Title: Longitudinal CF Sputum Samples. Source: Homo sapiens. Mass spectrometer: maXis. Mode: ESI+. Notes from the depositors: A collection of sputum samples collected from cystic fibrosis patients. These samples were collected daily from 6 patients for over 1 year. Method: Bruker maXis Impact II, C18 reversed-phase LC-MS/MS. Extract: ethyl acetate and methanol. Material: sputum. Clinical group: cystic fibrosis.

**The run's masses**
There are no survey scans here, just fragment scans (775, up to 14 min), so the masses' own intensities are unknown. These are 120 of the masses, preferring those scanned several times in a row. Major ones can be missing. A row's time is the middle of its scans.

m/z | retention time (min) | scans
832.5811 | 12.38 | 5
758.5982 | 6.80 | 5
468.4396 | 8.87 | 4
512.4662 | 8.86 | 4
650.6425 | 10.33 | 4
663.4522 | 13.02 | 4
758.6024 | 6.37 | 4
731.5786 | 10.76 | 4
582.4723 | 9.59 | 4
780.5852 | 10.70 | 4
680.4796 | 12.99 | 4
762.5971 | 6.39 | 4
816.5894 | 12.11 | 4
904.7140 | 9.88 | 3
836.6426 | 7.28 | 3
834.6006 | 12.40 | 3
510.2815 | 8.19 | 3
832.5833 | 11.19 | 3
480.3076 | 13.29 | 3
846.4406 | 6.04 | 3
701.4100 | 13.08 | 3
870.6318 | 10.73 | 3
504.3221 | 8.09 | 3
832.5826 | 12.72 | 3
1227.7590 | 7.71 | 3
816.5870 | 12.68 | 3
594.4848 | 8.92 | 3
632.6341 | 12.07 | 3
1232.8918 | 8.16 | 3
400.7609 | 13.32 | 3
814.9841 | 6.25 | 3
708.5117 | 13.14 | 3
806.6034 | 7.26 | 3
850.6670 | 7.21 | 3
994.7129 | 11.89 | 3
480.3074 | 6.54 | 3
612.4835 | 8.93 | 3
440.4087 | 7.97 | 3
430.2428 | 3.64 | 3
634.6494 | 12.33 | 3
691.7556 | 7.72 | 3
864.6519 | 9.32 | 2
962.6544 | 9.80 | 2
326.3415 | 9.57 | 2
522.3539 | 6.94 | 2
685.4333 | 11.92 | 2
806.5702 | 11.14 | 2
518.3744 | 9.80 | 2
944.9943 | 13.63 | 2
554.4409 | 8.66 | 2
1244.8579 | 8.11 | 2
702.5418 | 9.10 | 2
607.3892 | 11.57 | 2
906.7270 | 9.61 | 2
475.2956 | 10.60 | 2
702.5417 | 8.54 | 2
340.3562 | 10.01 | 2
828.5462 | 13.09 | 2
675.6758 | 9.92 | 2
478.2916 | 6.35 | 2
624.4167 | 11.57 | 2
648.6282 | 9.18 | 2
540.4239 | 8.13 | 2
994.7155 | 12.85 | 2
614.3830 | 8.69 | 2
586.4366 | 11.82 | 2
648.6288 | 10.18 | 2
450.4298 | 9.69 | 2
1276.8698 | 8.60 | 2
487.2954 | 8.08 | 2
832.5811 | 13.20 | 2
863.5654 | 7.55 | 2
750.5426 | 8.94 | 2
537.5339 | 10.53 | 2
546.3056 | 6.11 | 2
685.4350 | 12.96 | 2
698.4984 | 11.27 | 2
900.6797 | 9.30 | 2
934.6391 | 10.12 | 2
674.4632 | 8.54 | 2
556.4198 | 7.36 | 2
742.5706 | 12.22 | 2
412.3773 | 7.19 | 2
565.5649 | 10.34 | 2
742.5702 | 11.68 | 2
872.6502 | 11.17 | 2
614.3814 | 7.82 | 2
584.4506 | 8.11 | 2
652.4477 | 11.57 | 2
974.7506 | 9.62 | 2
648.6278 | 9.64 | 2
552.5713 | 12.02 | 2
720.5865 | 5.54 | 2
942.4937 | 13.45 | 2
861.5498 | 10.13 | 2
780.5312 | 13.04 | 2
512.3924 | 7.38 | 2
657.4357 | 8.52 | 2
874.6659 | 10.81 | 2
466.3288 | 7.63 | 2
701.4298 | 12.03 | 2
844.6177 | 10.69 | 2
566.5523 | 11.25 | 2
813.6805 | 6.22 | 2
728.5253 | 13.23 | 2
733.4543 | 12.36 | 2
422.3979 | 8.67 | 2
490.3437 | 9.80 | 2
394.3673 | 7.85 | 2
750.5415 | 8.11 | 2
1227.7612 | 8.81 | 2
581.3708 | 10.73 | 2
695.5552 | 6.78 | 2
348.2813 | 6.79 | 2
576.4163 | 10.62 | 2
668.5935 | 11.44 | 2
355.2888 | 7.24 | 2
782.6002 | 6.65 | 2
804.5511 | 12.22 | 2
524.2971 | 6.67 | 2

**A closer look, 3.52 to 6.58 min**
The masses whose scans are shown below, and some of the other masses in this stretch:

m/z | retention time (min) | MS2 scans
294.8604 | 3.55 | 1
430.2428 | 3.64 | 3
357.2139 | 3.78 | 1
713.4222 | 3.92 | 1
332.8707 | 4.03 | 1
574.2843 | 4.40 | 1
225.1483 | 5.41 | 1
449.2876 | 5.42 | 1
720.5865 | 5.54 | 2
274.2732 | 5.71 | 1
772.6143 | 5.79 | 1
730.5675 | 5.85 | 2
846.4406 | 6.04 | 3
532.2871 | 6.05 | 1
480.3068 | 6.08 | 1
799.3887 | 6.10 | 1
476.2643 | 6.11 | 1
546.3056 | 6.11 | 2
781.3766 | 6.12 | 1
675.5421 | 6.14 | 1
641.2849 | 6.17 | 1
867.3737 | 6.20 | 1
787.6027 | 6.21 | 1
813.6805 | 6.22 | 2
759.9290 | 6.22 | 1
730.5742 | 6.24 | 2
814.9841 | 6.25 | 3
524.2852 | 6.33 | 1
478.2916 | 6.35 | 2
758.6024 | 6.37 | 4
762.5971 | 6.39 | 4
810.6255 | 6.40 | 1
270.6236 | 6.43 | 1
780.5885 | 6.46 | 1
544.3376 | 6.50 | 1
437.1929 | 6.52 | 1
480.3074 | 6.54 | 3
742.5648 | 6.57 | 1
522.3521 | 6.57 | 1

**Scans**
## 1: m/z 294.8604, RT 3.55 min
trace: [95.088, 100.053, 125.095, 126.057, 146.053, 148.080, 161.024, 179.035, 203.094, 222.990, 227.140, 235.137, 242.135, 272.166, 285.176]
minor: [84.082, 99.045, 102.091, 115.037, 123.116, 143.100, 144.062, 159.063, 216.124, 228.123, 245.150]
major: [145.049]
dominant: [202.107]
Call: Small ions: 84.082 C5H10N+.

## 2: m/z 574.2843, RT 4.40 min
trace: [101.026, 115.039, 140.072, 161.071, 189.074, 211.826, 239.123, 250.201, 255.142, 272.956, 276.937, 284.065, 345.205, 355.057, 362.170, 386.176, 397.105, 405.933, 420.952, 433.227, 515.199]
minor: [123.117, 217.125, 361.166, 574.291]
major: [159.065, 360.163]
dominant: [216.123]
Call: Small ions: 140.072 C7H10NO2+, 123.117 C9H15+.

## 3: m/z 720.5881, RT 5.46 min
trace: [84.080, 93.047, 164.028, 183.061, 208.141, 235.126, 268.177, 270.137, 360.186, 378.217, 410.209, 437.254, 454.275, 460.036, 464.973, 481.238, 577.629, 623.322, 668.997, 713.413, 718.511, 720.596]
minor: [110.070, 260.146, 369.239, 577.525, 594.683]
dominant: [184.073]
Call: [M+H]+ of PC O-32:0, C40H82NO7P (rule-based lipid annotation).
Fragment ions: m/z 84.080 C5H10N+; m/z 720.596 precursor

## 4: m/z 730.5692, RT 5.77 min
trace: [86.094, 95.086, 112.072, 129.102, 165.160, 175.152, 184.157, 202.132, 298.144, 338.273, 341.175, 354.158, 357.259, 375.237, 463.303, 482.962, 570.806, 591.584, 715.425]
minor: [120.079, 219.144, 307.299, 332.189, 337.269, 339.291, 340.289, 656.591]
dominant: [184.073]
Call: Ion formula probably C41H81NO7P+.
Fragment ions: m/z 95.086 C7H11+; m/z 120.079 C8H10N+; m/z 307.299 C21H39O+; m/z 357.259 C27H33+

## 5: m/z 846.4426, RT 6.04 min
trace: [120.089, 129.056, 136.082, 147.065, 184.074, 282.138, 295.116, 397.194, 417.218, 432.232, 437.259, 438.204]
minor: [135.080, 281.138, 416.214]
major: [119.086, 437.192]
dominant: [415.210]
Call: Tentatively Austinoneol, C=C1C2(C)CC3=C(C)C4(C=CC(=O)OC4(C)C)CCC3(C)C1(C(=O)OC)C(=O)C2O or a related isomer (C24H30O6, [2M+NH4]+). This ion alone may not settle the call.
Fragment ions: m/z 119.086 C9H11+; m/z 135.080 C9H11O+; m/z 147.065 C6H11O4+; m/z 281.138 C15H21O5+; m/z 415.210 C24H31O6+

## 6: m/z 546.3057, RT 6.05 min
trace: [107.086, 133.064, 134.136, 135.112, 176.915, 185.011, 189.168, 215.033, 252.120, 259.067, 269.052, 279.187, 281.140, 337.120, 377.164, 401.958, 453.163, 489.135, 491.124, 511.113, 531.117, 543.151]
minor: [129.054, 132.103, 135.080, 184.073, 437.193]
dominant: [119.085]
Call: Small ions: 132.103 C6H14NO2+, 107.086 C8H11+.

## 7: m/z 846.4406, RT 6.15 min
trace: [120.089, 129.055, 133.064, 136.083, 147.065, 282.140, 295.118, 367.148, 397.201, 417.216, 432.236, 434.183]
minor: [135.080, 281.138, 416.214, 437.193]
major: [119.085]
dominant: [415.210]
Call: Ion formula probably C48H64NO12+. This ion alone may not settle the call.
Fragment ions: m/z 119.085 C9H11+; m/z 135.080 C9H11O+; m/z 281.138 C15H21O5+; m/z 415.210 C24H31O6+

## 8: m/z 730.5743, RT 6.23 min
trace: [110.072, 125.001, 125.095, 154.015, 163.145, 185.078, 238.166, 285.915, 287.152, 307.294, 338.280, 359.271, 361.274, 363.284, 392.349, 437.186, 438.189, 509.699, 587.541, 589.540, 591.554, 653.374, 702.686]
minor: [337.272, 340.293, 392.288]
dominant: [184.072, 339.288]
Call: The ion is C41H81NO7P+. Class: Glycerophospholipids.
Fragment ions: m/z 337.272 C21H37O3+; m/z 338.280 C17H41NO3P+; m/z 339.288 C21H39O3+; m/z 587.541 C39H71O3+

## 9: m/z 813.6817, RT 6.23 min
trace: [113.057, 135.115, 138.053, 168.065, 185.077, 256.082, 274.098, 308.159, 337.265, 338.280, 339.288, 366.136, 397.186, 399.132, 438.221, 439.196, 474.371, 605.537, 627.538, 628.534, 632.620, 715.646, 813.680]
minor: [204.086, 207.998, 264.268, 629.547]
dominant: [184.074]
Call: Level 3: SM 42:2;O2 | C47H93N2O6P | [M+H]+.
Fragment ions: m/z 135.115 C10H15+; m/z 168.065 C8H10NO3+; m/z 264.268 C18H34N+; m/z 339.288 C21H39O3+; m/z 474.371 C26H53NO4P+; m/z 813.680 precursor

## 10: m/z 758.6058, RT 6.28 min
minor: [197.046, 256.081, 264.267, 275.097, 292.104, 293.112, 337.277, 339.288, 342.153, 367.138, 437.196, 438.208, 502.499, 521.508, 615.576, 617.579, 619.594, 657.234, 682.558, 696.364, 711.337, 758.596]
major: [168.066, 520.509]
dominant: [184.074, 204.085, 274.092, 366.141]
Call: Ion formula probably C43H85NO7P+.

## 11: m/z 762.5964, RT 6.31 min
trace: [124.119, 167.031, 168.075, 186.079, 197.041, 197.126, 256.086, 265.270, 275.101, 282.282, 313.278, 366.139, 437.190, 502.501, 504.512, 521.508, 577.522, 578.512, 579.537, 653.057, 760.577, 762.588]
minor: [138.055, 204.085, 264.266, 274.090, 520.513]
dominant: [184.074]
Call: [M+H]+ of PC 34:0, C42H84NO8P (rule-based lipid annotation).
Fragment ions: m/z 138.055 C7H8NO2+; m/z 204.085 C8H14NO5+; m/z 264.266 C18H34N+; m/z 502.501 C34H64NO+; m/z 577.522 C37H69O4+; m/z 578.512 C36H68NO4+; m/z 579.537 C37H71O4+

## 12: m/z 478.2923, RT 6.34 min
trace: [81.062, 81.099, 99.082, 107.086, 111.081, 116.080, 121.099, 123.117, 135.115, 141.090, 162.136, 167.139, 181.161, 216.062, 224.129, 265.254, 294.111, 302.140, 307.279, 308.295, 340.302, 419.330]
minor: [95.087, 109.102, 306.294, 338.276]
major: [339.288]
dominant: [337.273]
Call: [M+H]+ of LPE 18:2, C23H44NO7P (rule-based lipid annotation). The chain is known only by its carbons and double bonds.
Fragment ions: m/z 95.087 C7H11+; m/z 107.086 C8H11+; m/z 109.102 C8H13+; m/z 111.081 C7H11O+; m/z 121.099 C9H13+; m/z 123.117 C9H15+; m/z 141.090 C8H13O2+; m/z 216.062 C5H15NO6P+; m/z 224.129 C12H18NO3+; m/z 265.254 C18H33O+; m/z 294.111 C11H21NO6P+; m/z 337.273 C21H37O3+; m/z 339.288 C21H39O3+

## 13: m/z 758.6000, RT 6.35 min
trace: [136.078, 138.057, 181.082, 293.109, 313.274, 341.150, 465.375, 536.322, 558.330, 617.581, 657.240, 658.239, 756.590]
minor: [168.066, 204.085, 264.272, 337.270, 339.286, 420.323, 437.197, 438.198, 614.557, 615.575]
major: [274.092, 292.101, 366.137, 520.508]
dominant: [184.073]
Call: Level 4: C43H85NO7P+.
Fragment ions: m/z 168.066 C8H10NO3+; m/z 313.274 C19H37O3+; m/z 337.270 C21H37O3+; m/z 339.286 C21H39O3+; m/z 420.323 C22H47NO4P+; m/z 520.508 C34H66NO2+; m/z 614.557 C37H77NO3P+; m/z 615.575 C41H75O3+; m/z 617.581 C41H77O3+

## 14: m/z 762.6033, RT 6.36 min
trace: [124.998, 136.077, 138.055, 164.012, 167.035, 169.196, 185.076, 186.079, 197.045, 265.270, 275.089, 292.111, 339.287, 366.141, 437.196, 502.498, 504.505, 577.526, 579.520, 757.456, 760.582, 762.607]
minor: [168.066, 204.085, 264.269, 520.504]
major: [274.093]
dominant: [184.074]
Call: Level 3: PC 34:0 | C42H84NO8P | [M+H]+.
Fragment ions: m/z 138.055 C7H8NO2+; m/z 167.035 C8H7O4+; m/z 168.066 C8H10NO3+; m/z 197.045 C9H9O5+; m/z 204.085 C8H14NO5+; m/z 264.269 C18H34N+; m/z 502.498 C34H64NO+; m/z 520.504 C34H66NO2+; m/z 577.526 C34H74O4P+; m/z 762.607 precursor

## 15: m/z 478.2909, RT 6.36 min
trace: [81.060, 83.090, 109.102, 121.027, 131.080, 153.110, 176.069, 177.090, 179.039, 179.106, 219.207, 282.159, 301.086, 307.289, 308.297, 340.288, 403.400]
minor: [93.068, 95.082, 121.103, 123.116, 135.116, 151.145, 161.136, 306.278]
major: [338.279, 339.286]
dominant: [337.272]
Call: Fragments are those of a lysophosphatidylethanolamine. Mass fits LPE 18:2, C23H44NO7P, as [M+H]+.
Fragment ions: m/z 93.068 C7H9+; m/z 109.102 C8H13+; m/z 121.027 C7H5O2+; m/z 123.116 C9H15+; m/z 135.116 C10H15+; m/z 176.069 C10H10NO2+; m/z 177.090 C11H13O2+; m/z 179.106 C11H15O2+; m/z 306.278 C20H36NO+; m/z 337.272 C21H37O3+; m/z 338.279 C17H41NO3P+; m/z 339.286 C21H39O3+

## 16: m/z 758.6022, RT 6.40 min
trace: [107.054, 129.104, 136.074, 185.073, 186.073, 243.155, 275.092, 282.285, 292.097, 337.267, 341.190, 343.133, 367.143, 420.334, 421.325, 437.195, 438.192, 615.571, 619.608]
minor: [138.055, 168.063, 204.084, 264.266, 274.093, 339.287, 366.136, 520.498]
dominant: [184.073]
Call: Ion formula probably C43H85NO7P+. Class: Glycerophospholipids.
Fragment ions: m/z 138.055 C7H8NO2+; m/z 264.266 C18H34N+; m/z 339.287 C21H39O3+

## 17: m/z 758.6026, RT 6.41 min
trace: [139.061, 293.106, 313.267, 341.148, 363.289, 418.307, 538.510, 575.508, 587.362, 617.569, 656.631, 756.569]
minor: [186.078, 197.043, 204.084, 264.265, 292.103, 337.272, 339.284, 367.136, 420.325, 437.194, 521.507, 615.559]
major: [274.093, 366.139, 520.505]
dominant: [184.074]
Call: Ion formula probably C43H85NO7P+.

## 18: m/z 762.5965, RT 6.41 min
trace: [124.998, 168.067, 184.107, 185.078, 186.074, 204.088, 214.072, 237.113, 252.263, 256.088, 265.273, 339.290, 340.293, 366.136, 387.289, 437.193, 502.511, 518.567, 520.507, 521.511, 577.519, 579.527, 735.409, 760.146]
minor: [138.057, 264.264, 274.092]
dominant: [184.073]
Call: phosphatidylcholine; PC 34:0; C42H84NO8P; [M+H]+. Only the total of carbons and double bonds is known.
Fragment ions: m/z 186.074 C8H12NO4+; m/z 204.088 C8H14NO5+; m/z 339.290 C21H39O3+; m/z 520.507 C34H66NO2+

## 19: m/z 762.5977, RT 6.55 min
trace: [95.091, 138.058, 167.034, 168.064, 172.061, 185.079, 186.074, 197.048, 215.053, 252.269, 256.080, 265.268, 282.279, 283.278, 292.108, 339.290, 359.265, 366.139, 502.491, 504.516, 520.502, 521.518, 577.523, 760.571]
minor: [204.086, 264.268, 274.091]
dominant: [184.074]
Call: [M+H]+ of PC 34:0, C42H84NO8P (rule-based lipid annotation). Sum composition; the individual chains are not resolved.
Fragment ions: m/z 167.034 C8H7O4+; m/z 204.086 C8H14NO5+; m/z 252.269 C17H34N+; m/z 264.268 C18H34N+; m/z 282.279 C18H36NO+; m/z 504.516 C34H66NO+; m/z 577.523 C37H69O4+

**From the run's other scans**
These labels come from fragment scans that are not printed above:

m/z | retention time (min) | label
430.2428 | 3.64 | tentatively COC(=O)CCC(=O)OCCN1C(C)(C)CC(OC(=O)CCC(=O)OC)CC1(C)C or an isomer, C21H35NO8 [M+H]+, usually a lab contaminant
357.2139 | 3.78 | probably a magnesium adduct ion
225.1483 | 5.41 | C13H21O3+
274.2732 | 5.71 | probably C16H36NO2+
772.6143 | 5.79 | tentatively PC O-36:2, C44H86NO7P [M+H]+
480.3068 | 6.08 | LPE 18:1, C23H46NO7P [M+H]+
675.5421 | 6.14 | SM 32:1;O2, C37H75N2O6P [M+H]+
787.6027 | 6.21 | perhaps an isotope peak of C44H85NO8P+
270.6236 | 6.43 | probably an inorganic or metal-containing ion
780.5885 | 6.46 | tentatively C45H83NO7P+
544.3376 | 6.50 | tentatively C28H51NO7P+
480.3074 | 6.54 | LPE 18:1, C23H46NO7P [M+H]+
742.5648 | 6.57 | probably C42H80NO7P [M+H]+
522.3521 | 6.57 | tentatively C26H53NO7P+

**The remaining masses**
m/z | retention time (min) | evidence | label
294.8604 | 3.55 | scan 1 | unknown
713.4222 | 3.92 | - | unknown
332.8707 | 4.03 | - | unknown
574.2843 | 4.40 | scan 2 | unknown
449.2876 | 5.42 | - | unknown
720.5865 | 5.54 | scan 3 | PC O-32:0, C40H82NO7P [M+H]+
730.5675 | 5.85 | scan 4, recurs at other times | tentatively C41H81NO7P+ (perhaps background, or a peak's tail)
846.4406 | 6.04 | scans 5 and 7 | tentatively Austinoneol or an isomer, C24H30O6 [2M+NH4]+
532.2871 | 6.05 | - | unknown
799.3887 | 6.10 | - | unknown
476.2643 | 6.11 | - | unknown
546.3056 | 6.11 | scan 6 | unknown
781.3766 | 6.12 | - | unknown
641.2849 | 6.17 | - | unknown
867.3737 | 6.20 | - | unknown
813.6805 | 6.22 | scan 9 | SM 42:2;O2, C47H93N2O6P [M+H]+
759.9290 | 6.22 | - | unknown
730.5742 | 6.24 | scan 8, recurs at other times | C41H81NO7P+ (perhaps background, or a peak's tail)
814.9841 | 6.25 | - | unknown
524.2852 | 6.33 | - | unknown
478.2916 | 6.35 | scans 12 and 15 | LPE 18:2, C23H44NO7P [M+H]+
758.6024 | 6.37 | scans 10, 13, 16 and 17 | tentatively C43H85NO7P+
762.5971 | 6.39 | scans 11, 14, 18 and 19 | PC 34:0, C42H84NO8P [M+H]+
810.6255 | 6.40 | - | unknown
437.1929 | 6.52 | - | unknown